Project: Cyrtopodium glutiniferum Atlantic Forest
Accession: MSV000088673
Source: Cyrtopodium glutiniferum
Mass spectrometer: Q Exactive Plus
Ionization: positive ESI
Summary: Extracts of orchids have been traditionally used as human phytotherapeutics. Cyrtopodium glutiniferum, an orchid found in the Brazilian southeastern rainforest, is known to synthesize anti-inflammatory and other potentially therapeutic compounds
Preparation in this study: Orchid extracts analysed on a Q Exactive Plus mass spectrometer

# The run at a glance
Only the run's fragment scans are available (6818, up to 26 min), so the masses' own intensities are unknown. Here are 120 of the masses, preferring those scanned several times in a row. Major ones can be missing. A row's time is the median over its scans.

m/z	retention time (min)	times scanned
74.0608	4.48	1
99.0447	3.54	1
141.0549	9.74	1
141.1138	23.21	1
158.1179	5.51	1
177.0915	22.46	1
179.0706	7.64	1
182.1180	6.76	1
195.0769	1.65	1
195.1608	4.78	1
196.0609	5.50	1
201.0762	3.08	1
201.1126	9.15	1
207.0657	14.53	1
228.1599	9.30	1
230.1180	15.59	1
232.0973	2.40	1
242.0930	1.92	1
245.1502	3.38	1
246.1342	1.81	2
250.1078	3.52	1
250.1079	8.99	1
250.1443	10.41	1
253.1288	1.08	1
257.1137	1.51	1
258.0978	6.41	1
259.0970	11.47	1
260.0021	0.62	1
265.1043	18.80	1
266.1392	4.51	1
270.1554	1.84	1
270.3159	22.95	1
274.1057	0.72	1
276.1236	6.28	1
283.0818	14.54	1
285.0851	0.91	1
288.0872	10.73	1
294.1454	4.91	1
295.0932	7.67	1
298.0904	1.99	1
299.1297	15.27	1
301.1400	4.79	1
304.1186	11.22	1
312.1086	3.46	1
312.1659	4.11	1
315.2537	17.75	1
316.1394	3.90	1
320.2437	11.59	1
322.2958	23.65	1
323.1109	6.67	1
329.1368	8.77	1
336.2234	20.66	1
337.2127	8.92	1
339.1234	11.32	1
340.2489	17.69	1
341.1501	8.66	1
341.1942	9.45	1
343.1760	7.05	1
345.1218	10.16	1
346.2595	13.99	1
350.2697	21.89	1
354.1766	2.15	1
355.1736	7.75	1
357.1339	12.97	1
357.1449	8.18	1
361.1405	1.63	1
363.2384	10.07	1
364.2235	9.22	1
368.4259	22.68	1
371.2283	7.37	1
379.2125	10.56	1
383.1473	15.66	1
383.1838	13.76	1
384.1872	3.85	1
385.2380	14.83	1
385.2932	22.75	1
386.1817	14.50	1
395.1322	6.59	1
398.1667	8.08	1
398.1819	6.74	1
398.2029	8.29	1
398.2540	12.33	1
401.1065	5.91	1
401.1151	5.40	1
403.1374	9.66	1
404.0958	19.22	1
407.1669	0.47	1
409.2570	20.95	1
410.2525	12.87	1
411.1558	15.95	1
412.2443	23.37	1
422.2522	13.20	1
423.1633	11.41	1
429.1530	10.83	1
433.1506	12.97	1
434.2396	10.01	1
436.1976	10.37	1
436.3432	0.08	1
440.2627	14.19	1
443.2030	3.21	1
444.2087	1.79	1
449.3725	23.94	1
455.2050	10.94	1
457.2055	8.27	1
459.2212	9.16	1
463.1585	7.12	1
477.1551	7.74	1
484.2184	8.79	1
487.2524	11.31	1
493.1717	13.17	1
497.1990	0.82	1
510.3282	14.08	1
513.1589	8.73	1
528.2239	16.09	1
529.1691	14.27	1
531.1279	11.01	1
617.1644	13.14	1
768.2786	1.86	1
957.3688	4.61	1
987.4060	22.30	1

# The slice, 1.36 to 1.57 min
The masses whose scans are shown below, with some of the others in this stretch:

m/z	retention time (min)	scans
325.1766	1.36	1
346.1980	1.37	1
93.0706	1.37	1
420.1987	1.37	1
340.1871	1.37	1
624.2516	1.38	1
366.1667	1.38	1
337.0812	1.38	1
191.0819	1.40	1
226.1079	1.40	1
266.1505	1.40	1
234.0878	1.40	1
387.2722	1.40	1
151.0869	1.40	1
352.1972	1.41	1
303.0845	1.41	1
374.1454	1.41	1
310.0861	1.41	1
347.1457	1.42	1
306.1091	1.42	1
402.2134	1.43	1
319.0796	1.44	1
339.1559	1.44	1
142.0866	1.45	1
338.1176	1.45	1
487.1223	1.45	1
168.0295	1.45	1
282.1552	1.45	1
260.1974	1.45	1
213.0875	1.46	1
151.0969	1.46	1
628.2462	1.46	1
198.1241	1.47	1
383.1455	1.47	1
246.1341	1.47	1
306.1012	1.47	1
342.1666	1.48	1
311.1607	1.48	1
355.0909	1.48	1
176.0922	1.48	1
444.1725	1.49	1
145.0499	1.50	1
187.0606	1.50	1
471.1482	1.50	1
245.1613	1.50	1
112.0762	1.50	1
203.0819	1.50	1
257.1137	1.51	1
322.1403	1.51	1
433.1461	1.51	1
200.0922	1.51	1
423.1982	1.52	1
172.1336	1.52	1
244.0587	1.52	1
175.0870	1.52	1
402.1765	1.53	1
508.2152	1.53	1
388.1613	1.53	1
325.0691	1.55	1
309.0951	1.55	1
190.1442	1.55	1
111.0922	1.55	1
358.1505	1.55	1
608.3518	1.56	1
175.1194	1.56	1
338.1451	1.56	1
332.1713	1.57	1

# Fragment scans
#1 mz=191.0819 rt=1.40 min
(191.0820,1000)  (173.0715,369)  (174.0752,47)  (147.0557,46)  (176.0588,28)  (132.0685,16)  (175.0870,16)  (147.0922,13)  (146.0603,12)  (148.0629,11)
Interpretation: Likely formula C10H10N2O2 ([M+H]+, ion C10H11N2O2+). Confidence 0.93.
Structure candidates for C10H10N2O2 [M+H]+, most likely first: 2-[(1S)-1-hydroxyethyl]-1H-quinazolin-4-one, CC(O)c1nc(O)c2ccccc2n1 0.20; other 0.80
Annotated peaks: m/z 191.0820 precursor; m/z 173.0715 C10H9N2O+ loss of H2O; m/z 147.0557 C8H7N2O+ loss of C2H4O

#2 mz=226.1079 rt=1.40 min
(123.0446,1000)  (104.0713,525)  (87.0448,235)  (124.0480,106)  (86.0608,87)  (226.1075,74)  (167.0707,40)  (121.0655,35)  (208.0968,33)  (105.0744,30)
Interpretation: Likely formula C11H15NO4 ([M+H]+, ion C11H16NO4+). Confidence 0.89.
Annotated peaks: m/z 226.1075 precursor; m/z 167.0707 C9H11O3+ loss of C2H5NO; m/z 123.0446 C7H7O2+; m/z 104.0713 C4H10NO2+; m/z 87.0448 C4H7O2+; m/z 86.0608 C4H8NO+

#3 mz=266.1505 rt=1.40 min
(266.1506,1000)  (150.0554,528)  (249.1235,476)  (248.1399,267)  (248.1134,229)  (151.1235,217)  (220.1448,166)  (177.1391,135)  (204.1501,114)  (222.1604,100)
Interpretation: Composition C13H20N3O3+; not identified further. Confidence 0.99.
Annotated peaks: m/z 266.1506 precursor; m/z 248.1399 C13H18N3O2+ loss of H2O; m/z 222.1604 C12H20N3O+ loss of CO2; m/z 220.1448 C12H18N3O+ loss of CH2O2; m/z 204.1501 C12H18N3+ loss of CH2O3; m/z 177.1391 C11H17N2+ loss of C2H3NO3; m/z 151.1235 C9H15N2+; m/z 150.0554 C8H8NO2+

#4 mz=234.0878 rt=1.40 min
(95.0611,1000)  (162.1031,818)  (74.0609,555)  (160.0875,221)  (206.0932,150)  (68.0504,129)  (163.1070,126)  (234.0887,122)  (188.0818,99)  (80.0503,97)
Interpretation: Likely formula C11H11N3O3 ([M+H]+, ion C11H12N3O3+). Confidence 0.91.
Structure candidates for C11H11N3O3 [M+H]+, most likely first: O=Cc1cccn1C(Cc1cnc[nH]1)C(=O)O (in silico) 0.13; other 0.87
Annotated peaks: m/z 234.0887 precursor; m/z 206.0932 C10H12N3O2+ loss of CO; m/z 162.1031 C9H12N3+ loss of C2O3; m/z 160.0875 C9H10N3+ loss of C2H2O3; m/z 95.0611 C5H7N2+; m/z 80.0503 C5H6N+; m/z 74.0609 C3H8NO+; m/z 68.0504 C4H6N+

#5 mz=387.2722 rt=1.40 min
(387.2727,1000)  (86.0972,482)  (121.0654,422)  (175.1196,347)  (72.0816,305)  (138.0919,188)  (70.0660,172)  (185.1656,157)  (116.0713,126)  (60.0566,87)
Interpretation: Likely formula C17H34N6O4 ([M+H]+, ion C17H35N6O4+). Confidence 0.99.
Annotated peaks: m/z 387.2727 precursor; m/z 185.1656 C10H21N2O+; m/z 175.1196 C6H15N4O2+; m/z 138.0919 C8H12NO+; m/z 121.0654 C8H9O+; m/z 116.0713 C5H10NO2+; m/z 86.0972 C5H12N+; m/z 72.0816 C4H10N+; m/z 70.0660 C4H8N+

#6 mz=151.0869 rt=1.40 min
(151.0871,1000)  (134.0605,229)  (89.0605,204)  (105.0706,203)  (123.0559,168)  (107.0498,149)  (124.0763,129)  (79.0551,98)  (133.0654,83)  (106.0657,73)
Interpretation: Composition C8H11N2O+; not identified further. Confidence 0.98.
Annotated peaks: m/z 151.0871 precursor; m/z 134.0605 C8H8NO+ loss of NH3; m/z 124.0763 C7H10NO+ loss of HCN; m/z 123.0559 C6H7N2O+ loss of C2H4; m/z 107.0498 C7H7O+ loss of CH4N2; m/z 106.0657 C7H8N+ loss of CH3NO; m/z 79.0551 C6H7+ loss of C2H4N2O

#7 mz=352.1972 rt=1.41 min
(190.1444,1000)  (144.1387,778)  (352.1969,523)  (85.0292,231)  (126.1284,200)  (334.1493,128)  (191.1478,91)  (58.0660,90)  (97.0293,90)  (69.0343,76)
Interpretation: Likely formula C15H29NO8 ([M+H]+, ion C15H30NO8+). Confidence 0.96.
Annotated peaks: m/z 352.1969 precursor; m/z 190.1444 C9H20NO3+; m/z 144.1387 C8H18NO+; m/z 126.1284 C8H16N+; m/z 97.0293 C5H5O2+; m/z 85.0292 C4H5O2+; m/z 69.0343 C4H5O+; m/z 58.0660 C3H8N+

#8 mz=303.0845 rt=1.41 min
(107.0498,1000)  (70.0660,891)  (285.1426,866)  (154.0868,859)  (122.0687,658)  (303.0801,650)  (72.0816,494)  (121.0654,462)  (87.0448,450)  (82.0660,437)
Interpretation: By mass alone: 154.0868 C8H12NO2+, 121.0654 C8H9O+, 107.0498 C7H7O+, 87.0448 C4H7O2+, 82.0660 C5H8N+, 72.0816 C4H10N+, 70.0660 C4H8N+.

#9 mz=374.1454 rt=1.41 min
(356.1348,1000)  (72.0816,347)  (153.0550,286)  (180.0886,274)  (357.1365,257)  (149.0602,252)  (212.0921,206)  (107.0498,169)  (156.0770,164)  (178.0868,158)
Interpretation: Likely formula C16H23NO9 ([M+H]+, ion C16H24NO9+).

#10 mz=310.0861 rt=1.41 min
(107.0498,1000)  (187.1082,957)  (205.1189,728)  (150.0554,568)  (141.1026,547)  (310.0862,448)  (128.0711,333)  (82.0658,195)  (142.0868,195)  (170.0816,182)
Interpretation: Likely formula C13H15N3O4S ([M+H]+, ion C13H16N3O4S+). A better scan would help confirm this. Confidence 0.78.
Annotated peaks: m/z 310.0862 precursor; m/z 170.0816 C8H12NO3+; m/z 150.0554 C8H8NO2+; m/z 142.0868 C7H12NO2+; m/z 141.1026 C7H13N2O+; m/z 128.0711 C6H10NO2+; m/z 107.0498 C7H7O+; m/z 82.0658 C5H8N+

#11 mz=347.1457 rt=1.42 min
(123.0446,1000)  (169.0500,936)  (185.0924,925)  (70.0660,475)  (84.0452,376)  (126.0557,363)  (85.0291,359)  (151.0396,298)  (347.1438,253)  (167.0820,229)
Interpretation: Neutral losses: C6H10O5 to 185.0924, C6H12O6 to 167.0820. By mass alone: 167.0820 C8H11N2O2+, 126.0557 C6H8NO2+, 123.0446 C7H7O2+, 85.0291 C4H5O2+, 84.0452 C4H6NO+.

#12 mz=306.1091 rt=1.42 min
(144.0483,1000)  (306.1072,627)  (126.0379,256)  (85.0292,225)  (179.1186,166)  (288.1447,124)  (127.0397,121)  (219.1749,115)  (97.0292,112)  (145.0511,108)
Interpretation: By mass alone: 97.0292 C5H5O2+, 85.0292 C4H5O2+.

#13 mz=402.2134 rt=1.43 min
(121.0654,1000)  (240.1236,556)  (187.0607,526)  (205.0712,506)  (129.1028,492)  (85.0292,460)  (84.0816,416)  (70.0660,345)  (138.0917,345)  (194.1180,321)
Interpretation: Composition C19H32NO8+; not identified further. Confidence 0.94.
Annotated peaks: m/z 240.1236 C12H18NO4+; m/z 205.0712 C8H13O6+; m/z 194.1180 C11H16NO2+; m/z 187.0607 C8H11O5+; m/z 121.0654 C8H9O+; m/z 85.0292 C4H5O2+

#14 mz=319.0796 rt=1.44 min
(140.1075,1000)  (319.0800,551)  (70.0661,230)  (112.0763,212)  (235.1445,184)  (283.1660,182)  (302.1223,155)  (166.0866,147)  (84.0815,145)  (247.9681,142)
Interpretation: By mass alone: 140.1075 C8H14NO+, 112.0763 C6H10NO+, 84.0815 C5H10N+.

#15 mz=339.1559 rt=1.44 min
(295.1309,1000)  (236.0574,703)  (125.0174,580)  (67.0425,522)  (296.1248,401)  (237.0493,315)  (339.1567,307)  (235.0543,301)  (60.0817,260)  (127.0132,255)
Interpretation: Unknown.

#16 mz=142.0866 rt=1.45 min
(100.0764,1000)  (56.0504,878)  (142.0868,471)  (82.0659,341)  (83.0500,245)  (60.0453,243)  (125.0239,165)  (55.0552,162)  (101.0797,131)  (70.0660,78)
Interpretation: Composition C7H12NO2+; not identified further. Confidence 1.00.
Annotated peaks: m/z 142.0868 precursor; m/z 100.0764 C5H10NO+ loss of C2H2O; m/z 83.0500 C5H7O+ loss of C2H5NO; m/z 82.0659 C5H8N+ loss of C2H4O2; m/z 70.0660 C4H8N+ loss of C3H4O2; m/z 60.0453 C2H6NO+ loss of C5H6O; m/z 56.0504 C3H6N+ loss of C4H6O2; m/z 55.0552 C4H7+ loss of C3H5NO2

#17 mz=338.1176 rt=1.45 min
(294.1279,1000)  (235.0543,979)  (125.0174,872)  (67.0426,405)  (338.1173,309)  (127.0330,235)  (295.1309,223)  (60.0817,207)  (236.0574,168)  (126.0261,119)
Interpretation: Neutral losses: CO2 to 294.1279. Ranked ion formulas (unconfirmed): C15H20N3O4S+, score 0.59. Top candidate: [M+H]+ of C15H19N3O4S. Under C15H20N3O4S+: peaks explained: 294.1279 C14H20N3O2S+, 235.0543 C11H11N2O2S+, 127.0330 C5H7N2S+, 125.0174 C5H5N2S+, 60.0817 C3H10N+.

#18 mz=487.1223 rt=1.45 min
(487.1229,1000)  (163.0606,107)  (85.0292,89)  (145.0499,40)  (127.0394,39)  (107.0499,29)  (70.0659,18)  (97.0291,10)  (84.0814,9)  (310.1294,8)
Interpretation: By mass alone: 127.0394 C6H7O3+, 107.0499 C7H7O+, 97.0291 C5H5O2+, 85.0292 C4H5O2+, 84.0814 C5H10N+, 70.0659 C4H8N+.

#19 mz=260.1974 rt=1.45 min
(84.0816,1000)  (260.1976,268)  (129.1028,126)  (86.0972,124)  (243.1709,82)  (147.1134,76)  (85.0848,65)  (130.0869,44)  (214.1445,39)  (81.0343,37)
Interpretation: Neutral formula C12H25N3O3 ([M+H]+); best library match H-Lys-Leu-OH, SMILES CC(C)CC(NC(=O)C(N)CCCCN)C(=O)O. The isomer Lysyl-Isoleucine (CCC(C)C(NC(=O)C(N)CCCCN)C(=O)O) fits about as well.
Annotated peaks: m/z 260.1976 precursor; m/z 243.1709 C12H23N2O3+ loss of NH3; m/z 147.1134 C6H15N2O2+; m/z 130.0869 C6H12NO2+; m/z 129.1028 C6H13N2O+; m/z 86.0972 C5H12N+; m/z 84.0816 C5H10N+

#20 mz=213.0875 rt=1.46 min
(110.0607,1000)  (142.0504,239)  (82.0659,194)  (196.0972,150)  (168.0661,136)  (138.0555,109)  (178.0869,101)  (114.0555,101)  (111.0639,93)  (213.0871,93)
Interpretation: Composition C9H13N2O4+; not identified further. Confidence 0.99.
Annotated peaks: m/z 213.0871 precursor; m/z 168.0661 C8H10NO3+ loss of CH3NO; m/z 142.0504 C6H8NO3+ loss of C3H5NO; m/z 138.0555 C7H8NO2+ loss of C2H5NO2; m/z 114.0555 C5H8NO2+ loss of C4H5NO2; m/z 110.0607 C6H8NO+; m/z 82.0659 C5H8N+

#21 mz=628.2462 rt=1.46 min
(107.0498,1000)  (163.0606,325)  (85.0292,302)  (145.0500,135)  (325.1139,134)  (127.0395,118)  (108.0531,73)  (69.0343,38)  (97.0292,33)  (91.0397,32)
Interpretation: Composition C25H42NO17+; not identified further. Confidence 1.00.
Annotated peaks: m/z 325.1139 C12H21O10+; m/z 163.0606 C6H11O5+; m/z 145.0500 C6H9O4+; m/z 127.0395 C6H7O3+; m/z 107.0498 C7H7O+; m/z 85.0292 C4H5O2+

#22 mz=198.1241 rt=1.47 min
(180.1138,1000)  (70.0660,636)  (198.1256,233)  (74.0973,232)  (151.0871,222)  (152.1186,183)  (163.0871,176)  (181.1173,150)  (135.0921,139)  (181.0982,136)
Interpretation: Composition C9H16N3O2+; not identified further. Confidence 0.99.
Annotated peaks: m/z 198.1256 precursor; m/z 181.0982 C9H13N2O2+ loss of NH3; m/z 180.1138 C9H14N3O+ loss of H2O; m/z 163.0871 C9H11N2O+ loss of H2O + NH3; m/z 152.1186 C8H14N3+ loss of CH2O2; m/z 151.0871 C8H11N2O+ loss of CH5NO; m/z 135.0921 C8H11N2+ loss of CH5NO2; m/z 74.0973 C4H12N+; m/z 70.0660 C4H8N+

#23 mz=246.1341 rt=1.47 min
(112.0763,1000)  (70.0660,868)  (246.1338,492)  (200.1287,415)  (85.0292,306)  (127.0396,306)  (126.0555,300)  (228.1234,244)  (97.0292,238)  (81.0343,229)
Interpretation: Composition C11H20NO5+; not identified further. Confidence 0.99.
Annotated peaks: m/z 246.1338 precursor; m/z 228.1234 C11H18NO4+ loss of H2O; m/z 200.1287 C10H18NO3+ loss of CH2O2; m/z 127.0396 C6H7O3+; m/z 126.0555 C6H8NO2+; m/z 112.0763 C6H10NO+; m/z 97.0292 C5H5O2+; m/z 85.0292 C4H5O2+; m/z 81.0343 C5H5O+; m/z 70.0660 C4H8N+

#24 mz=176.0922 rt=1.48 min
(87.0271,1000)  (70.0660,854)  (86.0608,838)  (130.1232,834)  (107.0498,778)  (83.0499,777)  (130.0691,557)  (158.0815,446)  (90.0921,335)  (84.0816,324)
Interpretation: Likely formula C7H13NO4 ([M+H]+, ion C7H14NO4+). Confidence 0.76.
Structure candidates for C7H13NO4 [M+H]+, most likely first: Calistegin B2, OC1C2CCC(O)(N2)C(O)C1O 0.32; other 0.68
Annotated peaks: m/z 158.0815 C7H12NO3+ loss of H2O; m/z 90.0921 C4H12NO+ loss of C3H2O3; m/z 86.0608 C4H8NO+ loss of C3H6O3; m/z 84.0816 C5H10N+ loss of C2H4O4; m/z 83.0499 C5H7O+ loss of C2H7NO3; m/z 70.0660 C4H8N+

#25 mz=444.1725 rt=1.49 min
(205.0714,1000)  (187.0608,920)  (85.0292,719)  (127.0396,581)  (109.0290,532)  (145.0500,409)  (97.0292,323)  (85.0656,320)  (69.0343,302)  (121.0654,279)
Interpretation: Likely formula C16H26O13 ([M+NH4]+, ion C16H30NO13+). Confidence 0.98.
Structure candidates for C16H26O13 [M+NH4]+, most likely first: CC(=O)OCC1OC(OC2OC(COC(C)=O)C(O)C(O)C2O)C(O)C(O)C1O 0.10; CC(=O)OCC1OC(OC2C(COC(C)=O)OC(O)C(O)C2O)C(O)C(O)C1O 0.05; 6',6''-diacetyl-beta-sophorose, CC(=O)OCC1OC(OC2C(O)OC(COC(C)=O)C(O)C2O)C(O)C(O)C1O 0.04; other 0.81
Annotated peaks: m/z 205.0714 C8H13O6+; m/z 187.0608 C8H11O5+; m/z 145.0500 C6H9O4+; m/z 127.0396 C6H7O3+; m/z 121.0654 C8H9O+; m/z 109.0290 C6H5O2+; m/z 97.0292 C5H5O2+; m/z 85.0656 C5H9O+; m/z 85.0292 C4H5O2+; m/z 69.0343 C4H5O+

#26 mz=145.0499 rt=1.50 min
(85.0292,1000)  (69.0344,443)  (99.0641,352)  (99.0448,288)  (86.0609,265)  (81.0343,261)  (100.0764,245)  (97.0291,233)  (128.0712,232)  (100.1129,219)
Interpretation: Composition C6H9O4+; not identified further. Confidence 1.00.
Annotated peaks: m/z 99.0448 C5H7O2+ loss of CH2O2; m/z 97.0291 C5H5O2+ loss of CH4O2; m/z 85.0292 C4H5O2+ loss of C2H4O2; m/z 81.0343 C5H5O+ loss of CH2O2 + H2O; m/z 69.0344 C4H5O+ loss of C2H4O3

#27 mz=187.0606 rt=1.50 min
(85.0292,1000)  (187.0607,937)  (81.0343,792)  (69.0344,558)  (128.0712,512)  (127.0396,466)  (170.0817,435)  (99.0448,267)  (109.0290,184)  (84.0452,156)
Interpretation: Tentative composition C8H11O5+. Possibly formed in the source. Confidence 0.79.
Annotated peaks: m/z 187.0607 precursor; m/z 127.0396 C6H7O3+ loss of C2H4O2; m/z 109.0290 C6H5O2+ loss of C2H6O3; m/z 99.0448 C5H7O2+ loss of C3H4O3; m/z 85.0292 C4H5O2+; m/z 81.0343 C5H5O+; m/z 69.0344 C4H5O+

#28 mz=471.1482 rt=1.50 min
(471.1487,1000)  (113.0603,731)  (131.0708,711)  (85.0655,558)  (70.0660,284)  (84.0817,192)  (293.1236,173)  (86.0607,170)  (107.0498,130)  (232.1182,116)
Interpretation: By mass alone: 131.0708 C6H11O3+, 113.0603 C6H9O2+, 107.0498 C7H7O+, 86.0607 C4H8NO+, 85.0655 C5H9O+.

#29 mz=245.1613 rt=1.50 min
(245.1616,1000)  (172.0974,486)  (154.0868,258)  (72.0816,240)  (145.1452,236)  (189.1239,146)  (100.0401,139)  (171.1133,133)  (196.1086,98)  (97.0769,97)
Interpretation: Likely formula C10H20N4O3 ([M+H]+, ion C10H21N4O3+). Confidence 0.94.
Annotated peaks: m/z 245.1616 precursor; m/z 196.1086 C9H14N3O2+; m/z 189.1239 C8H17N2O3+ loss of C2H4N2; m/z 172.0974 C8H14NO3+ loss of C2H7N3; m/z 171.1133 C8H15N2O2+ loss of C2H6N2O; m/z 154.0868 C8H12NO2+ loss of C2H9N3O; m/z 145.1452 C6H17N4+; m/z 100.0401 C4H6NO2+; m/z 97.0769 C5H9N2+; m/z 72.0816 C4H10N+

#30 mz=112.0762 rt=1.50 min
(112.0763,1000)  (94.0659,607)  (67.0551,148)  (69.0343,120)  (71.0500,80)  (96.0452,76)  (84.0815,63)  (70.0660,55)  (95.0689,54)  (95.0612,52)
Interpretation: Likely formula C6H9NO ([M+H]+, ion C6H10NO+). Confidence 0.77.
Structure candidates for C6H9NO [M+H]+, most likely first: 5-imino-4-methylpent-3-en-2-one, CC(=O)C=C(C)C=N 0.08; 5-iminohex-3-en-2-one, CC(=N)C=CC(C)=O 0.08; other 0.84
Annotated peaks: m/z 112.0763 precursor; m/z 96.0452 C5H6NO+ loss of CH4; m/z 94.0659 C6H8N+ loss of H2O; m/z 84.0815 C5H10N+ loss of CO; m/z 71.0500 C4H7O+ loss of C2H3N; m/z 70.0660 C4H8N+ loss of C2H2O; m/z 69.0343 C4H5O+ loss of C2H5N; m/z 67.0551 C5H7+ loss of CH3NO

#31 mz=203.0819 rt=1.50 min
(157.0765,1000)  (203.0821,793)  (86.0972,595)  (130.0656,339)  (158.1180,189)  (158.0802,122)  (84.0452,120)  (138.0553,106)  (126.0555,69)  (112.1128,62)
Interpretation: Composition C11H11N2O2+; not identified further. Confidence 1.00.
Structure candidates for C11H10N2O2 [M+H]+, most likely first: Imino-tryptophan, N=C(Cc1c[nH]c2ccccc12)C(=O)O 0.07; 1,2,3,6-tetrahydropyrrolo[3,2-e]indole-2-carboxylic acid, O=C(O)C1Cc2c(ccc3[nH]ccc23)N1 0.04; other 0.89
Annotated peaks: m/z 203.0821 precursor; m/z 157.0765 C10H9N2+ loss of CH2O2; m/z 138.0553 C7H8NO2+ loss of C4H3N; m/z 130.0656 C9H8N+ loss of C2H3NO2; m/z 126.0555 C6H8NO2+ loss of C5H3N; m/z 84.0452 C4H6NO+

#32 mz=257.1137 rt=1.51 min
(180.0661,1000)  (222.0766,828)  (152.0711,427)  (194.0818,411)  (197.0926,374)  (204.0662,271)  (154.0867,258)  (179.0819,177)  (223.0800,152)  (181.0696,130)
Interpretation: Likely formula C11H16N2O5 ([M+H]+, ion C11H17N2O5+). Confidence 0.72.
Annotated peaks: m/z 222.0766 C11H12NO4+ loss of H2O + NH3; m/z 204.0662 C11H10NO3+ loss of 2 H2O + NH3; m/z 197.0926 C9H13N2O3+ loss of C2H4O2; m/z 194.0818 C10H12NO3+ loss of CH5NO2; m/z 180.0661 C9H10NO3+ loss of C2H7NO2; m/z 179.0819 C9H11N2O2+ loss of C2H6O3; m/z 154.0867 C8H12NO2+; m/z 152.0711 C8H10NO2+

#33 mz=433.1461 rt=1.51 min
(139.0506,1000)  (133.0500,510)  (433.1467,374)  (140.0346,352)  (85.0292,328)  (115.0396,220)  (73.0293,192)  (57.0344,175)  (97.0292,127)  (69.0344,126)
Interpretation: Tentative composition C17H25N2O11+. Confidence 0.65.
Annotated peaks: m/z 433.1467 precursor; m/z 140.0346 C6H6NO3+; m/z 139.0506 C6H7N2O2+; m/z 133.0500 C5H9O4+; m/z 115.0396 C5H7O3+; m/z 97.0292 C5H5O2+; m/z 85.0292 C4H5O2+; m/z 73.0293 C3H5O2+; m/z 69.0344 C4H5O+; m/z 57.0344 C3H5O+

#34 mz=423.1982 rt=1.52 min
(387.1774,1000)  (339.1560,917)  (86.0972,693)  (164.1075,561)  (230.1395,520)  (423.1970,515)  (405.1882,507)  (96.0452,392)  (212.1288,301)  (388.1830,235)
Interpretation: Neutral losses: H2O to 405.1882, 2 H2O to 387.1774. Ranked ion formulas (unconfirmed): C17H31N2O10+, score 0.86. Top candidate: [M+H]+ of C17H30N2O10. Under C17H31N2O10+: assigned ions: 405.1882 C17H29N2O9+, 387.1774 C17H27N2O8+, 339.1560 C16H23N2O6+, 230.1395 C11H20NO4+, 212.1288 C11H18NO3+, 164.1075 C10H14NO+, 96.0452 C5H6NO+, 86.0972 C5H12N+. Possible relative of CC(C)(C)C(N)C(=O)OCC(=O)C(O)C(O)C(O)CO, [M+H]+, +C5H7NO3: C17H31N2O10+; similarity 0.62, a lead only.

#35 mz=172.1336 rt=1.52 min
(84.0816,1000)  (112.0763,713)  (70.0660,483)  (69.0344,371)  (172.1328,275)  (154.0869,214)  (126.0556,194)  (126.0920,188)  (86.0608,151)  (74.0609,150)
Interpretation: Likely formula C9H17NO2 ([M+H]+, ion C9H18NO2+). Confidence 0.85.
Annotated peaks: m/z 172.1328 precursor; m/z 126.0920 C7H12NO+ loss of C2H6O; m/z 112.0763 C6H10NO+ loss of C3H8O; m/z 86.0608 C4H8NO+ loss of C5H10O; m/z 84.0816 C5H10N+ loss of C4H8O2; m/z 74.0609 C3H8NO+ loss of C6H10O; m/z 70.0660 C4H8N+; m/z 69.0344 C4H5O+

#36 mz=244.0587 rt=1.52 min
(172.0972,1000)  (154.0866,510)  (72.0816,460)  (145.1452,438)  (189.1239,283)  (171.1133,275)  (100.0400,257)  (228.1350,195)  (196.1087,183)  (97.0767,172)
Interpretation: Tentative composition C8H15KNO5+. This ion alone may not settle the call. Confidence 0.52.
Annotated peaks: m/z 154.0866 C8H12NO2+; m/z 100.0400 C4H6NO2+; m/z 72.0816 C4H10N+

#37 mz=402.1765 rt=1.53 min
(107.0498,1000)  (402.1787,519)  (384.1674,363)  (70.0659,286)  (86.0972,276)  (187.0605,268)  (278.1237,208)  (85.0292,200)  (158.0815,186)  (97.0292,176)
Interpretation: Likely formula C18H27NO9 ([M+H]+, ion C18H28NO9+). Confidence 0.86.
Annotated peaks: m/z 402.1787 precursor; m/z 384.1674 C18H26NO8+ loss of H2O; m/z 187.0605 C8H11O5+; m/z 158.0815 C7H12NO3+; m/z 107.0498 C7H7O+; m/z 97.0292 C5H5O2+; m/z 86.0972 C5H12N+; m/z 85.0292 C4H5O2+; m/z 70.0659 C4H8N+

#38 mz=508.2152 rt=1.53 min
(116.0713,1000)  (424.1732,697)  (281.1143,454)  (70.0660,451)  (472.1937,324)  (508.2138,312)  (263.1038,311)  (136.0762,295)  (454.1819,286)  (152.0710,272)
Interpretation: Likely formula C20H33N3O12 ([M+H]+, ion C20H34N3O12+). Confidence 0.82.
Structure candidates for C20H33N3O12 [M+H]+, most likely first: CC(O)C(NCC(=O)C(O)C(O)C(O)CO)C(=O)NC(CCC(=O)O)C(=O)N1CCCC1C(=O)O (in silico) 0.05; CC(O)C(NC(=O)C(CCC(=O)O)NCC(=O)C(O)C(O)C(O)CO)C(=O)N1CCCC1C(=O)O (in silico) 0.05; other 0.90
Annotated peaks: m/z 508.2138 precursor; m/z 472.1937 C20H30N3O10+ loss of 2 H2O; m/z 454.1819 C17H30N2O12+•; m/z 424.1732 C19H26N3O8+; m/z 281.1143 C13H17N2O5+; m/z 263.1038 C13H15N2O4+; m/z 152.0710 C8H10NO2+; m/z 136.0762 C8H10NO+; m/z 116.0713 C5H10NO2+; m/z 70.0660 C4H8N+

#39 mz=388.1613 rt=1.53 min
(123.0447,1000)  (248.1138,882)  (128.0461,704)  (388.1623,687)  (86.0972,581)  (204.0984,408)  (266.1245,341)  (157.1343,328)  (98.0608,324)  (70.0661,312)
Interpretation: Tentative composition C17H26NO9+. Confidence 0.71.
Annotated peaks: m/z 388.1623 precursor; m/z 266.1245 C10H20NO7+; m/z 248.1138 C10H18NO6+; m/z 123.0447 C7H7O2+; m/z 98.0608 C5H8NO+; m/z 86.0972 C5H12N+; m/z 70.0661 C4H8N+

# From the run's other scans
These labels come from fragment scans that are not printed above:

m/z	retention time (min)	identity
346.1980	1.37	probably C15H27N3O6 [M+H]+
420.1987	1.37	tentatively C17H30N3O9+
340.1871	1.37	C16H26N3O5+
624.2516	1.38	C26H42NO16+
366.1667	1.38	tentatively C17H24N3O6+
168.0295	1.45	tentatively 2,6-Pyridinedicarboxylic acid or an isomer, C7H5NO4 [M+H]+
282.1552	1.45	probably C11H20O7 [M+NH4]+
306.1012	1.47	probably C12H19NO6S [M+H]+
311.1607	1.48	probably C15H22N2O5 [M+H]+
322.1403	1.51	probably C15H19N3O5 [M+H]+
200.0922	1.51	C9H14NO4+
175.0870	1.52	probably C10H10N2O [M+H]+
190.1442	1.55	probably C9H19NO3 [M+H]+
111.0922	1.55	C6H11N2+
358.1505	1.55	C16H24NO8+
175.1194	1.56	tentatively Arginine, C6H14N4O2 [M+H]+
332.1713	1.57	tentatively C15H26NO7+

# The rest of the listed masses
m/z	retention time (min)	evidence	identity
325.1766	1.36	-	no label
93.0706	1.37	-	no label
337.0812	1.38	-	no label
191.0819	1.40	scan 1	probably C10H10N2O2 [M+H]+
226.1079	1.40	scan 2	probably C11H15NO4 [M+H]+
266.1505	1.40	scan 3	C13H20N3O3+
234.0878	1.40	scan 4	probably C11H11N3O3 [M+H]+
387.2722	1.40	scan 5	probably C17H34N6O4 [M+H]+
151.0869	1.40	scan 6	C8H11N2O+
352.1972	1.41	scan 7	probably C15H29NO8 [M+H]+
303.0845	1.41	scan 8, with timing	probably [M+K]+ of the molecule that gives 282.1552 (C11H20O7)
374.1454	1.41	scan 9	probably C16H23NO9 [M+H]+
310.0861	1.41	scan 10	probably C13H15N3O4S [M+H]+
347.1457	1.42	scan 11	no label
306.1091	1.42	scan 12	no label
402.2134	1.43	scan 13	C19H32NO8+
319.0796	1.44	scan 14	no label
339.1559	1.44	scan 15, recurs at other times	no label (perhaps background, or a peak's tail)
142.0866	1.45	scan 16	C7H12NO2+
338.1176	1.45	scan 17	no label
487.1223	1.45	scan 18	no label
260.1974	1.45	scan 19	putatively H-Lys-Leu-OH or an isomer, C12H25N3O3 [M+H]+
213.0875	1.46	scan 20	C9H13N2O4+
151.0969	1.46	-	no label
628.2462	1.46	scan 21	C25H42NO17+
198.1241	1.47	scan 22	C9H16N3O2+
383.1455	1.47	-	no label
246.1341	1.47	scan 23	C11H20NO5+
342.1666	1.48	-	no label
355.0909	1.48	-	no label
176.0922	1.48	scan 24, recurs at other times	probably C7H13NO4 [M+H]+ (perhaps background, or a peak's tail)
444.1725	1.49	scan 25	probably C16H26O13 [M+NH4]+
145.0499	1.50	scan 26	C6H9O4+
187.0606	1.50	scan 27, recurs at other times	tentatively C8H11O5+ (perhaps background, or a peak's tail)
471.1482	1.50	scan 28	no label
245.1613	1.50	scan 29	probably C10H20N4O3 [M+H]+
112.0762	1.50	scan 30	probably C6H9NO [M+H]+
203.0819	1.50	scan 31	C11H11N2O2+
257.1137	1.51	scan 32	probably C11H16N2O5 [M+H]+
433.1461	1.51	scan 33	tentatively C17H25N2O11+
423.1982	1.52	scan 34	no label
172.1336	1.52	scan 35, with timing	probably [M+H-H2O]+ of the molecule that gives 190.1442 (C9H19NO3)
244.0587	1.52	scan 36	tentatively C8H15KNO5+
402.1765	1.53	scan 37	probably C18H27NO9 [M+H]+
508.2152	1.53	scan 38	probably C20H33N3O12 [M+H]+
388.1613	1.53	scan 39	tentatively C17H26NO9+
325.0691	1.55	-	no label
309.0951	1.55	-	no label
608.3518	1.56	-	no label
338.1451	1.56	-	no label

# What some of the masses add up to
- At 1.45 min, 2 masses probably come from one molecule, C11H20O7: 282.1552 [M+NH4]+ and 303.0845 [M+K]+.
- At 1.55 min, 2 masses probably come from one molecule, C9H19NO3: 190.1442 [M+H]+ and 172.1336 [M+H-H2O]+.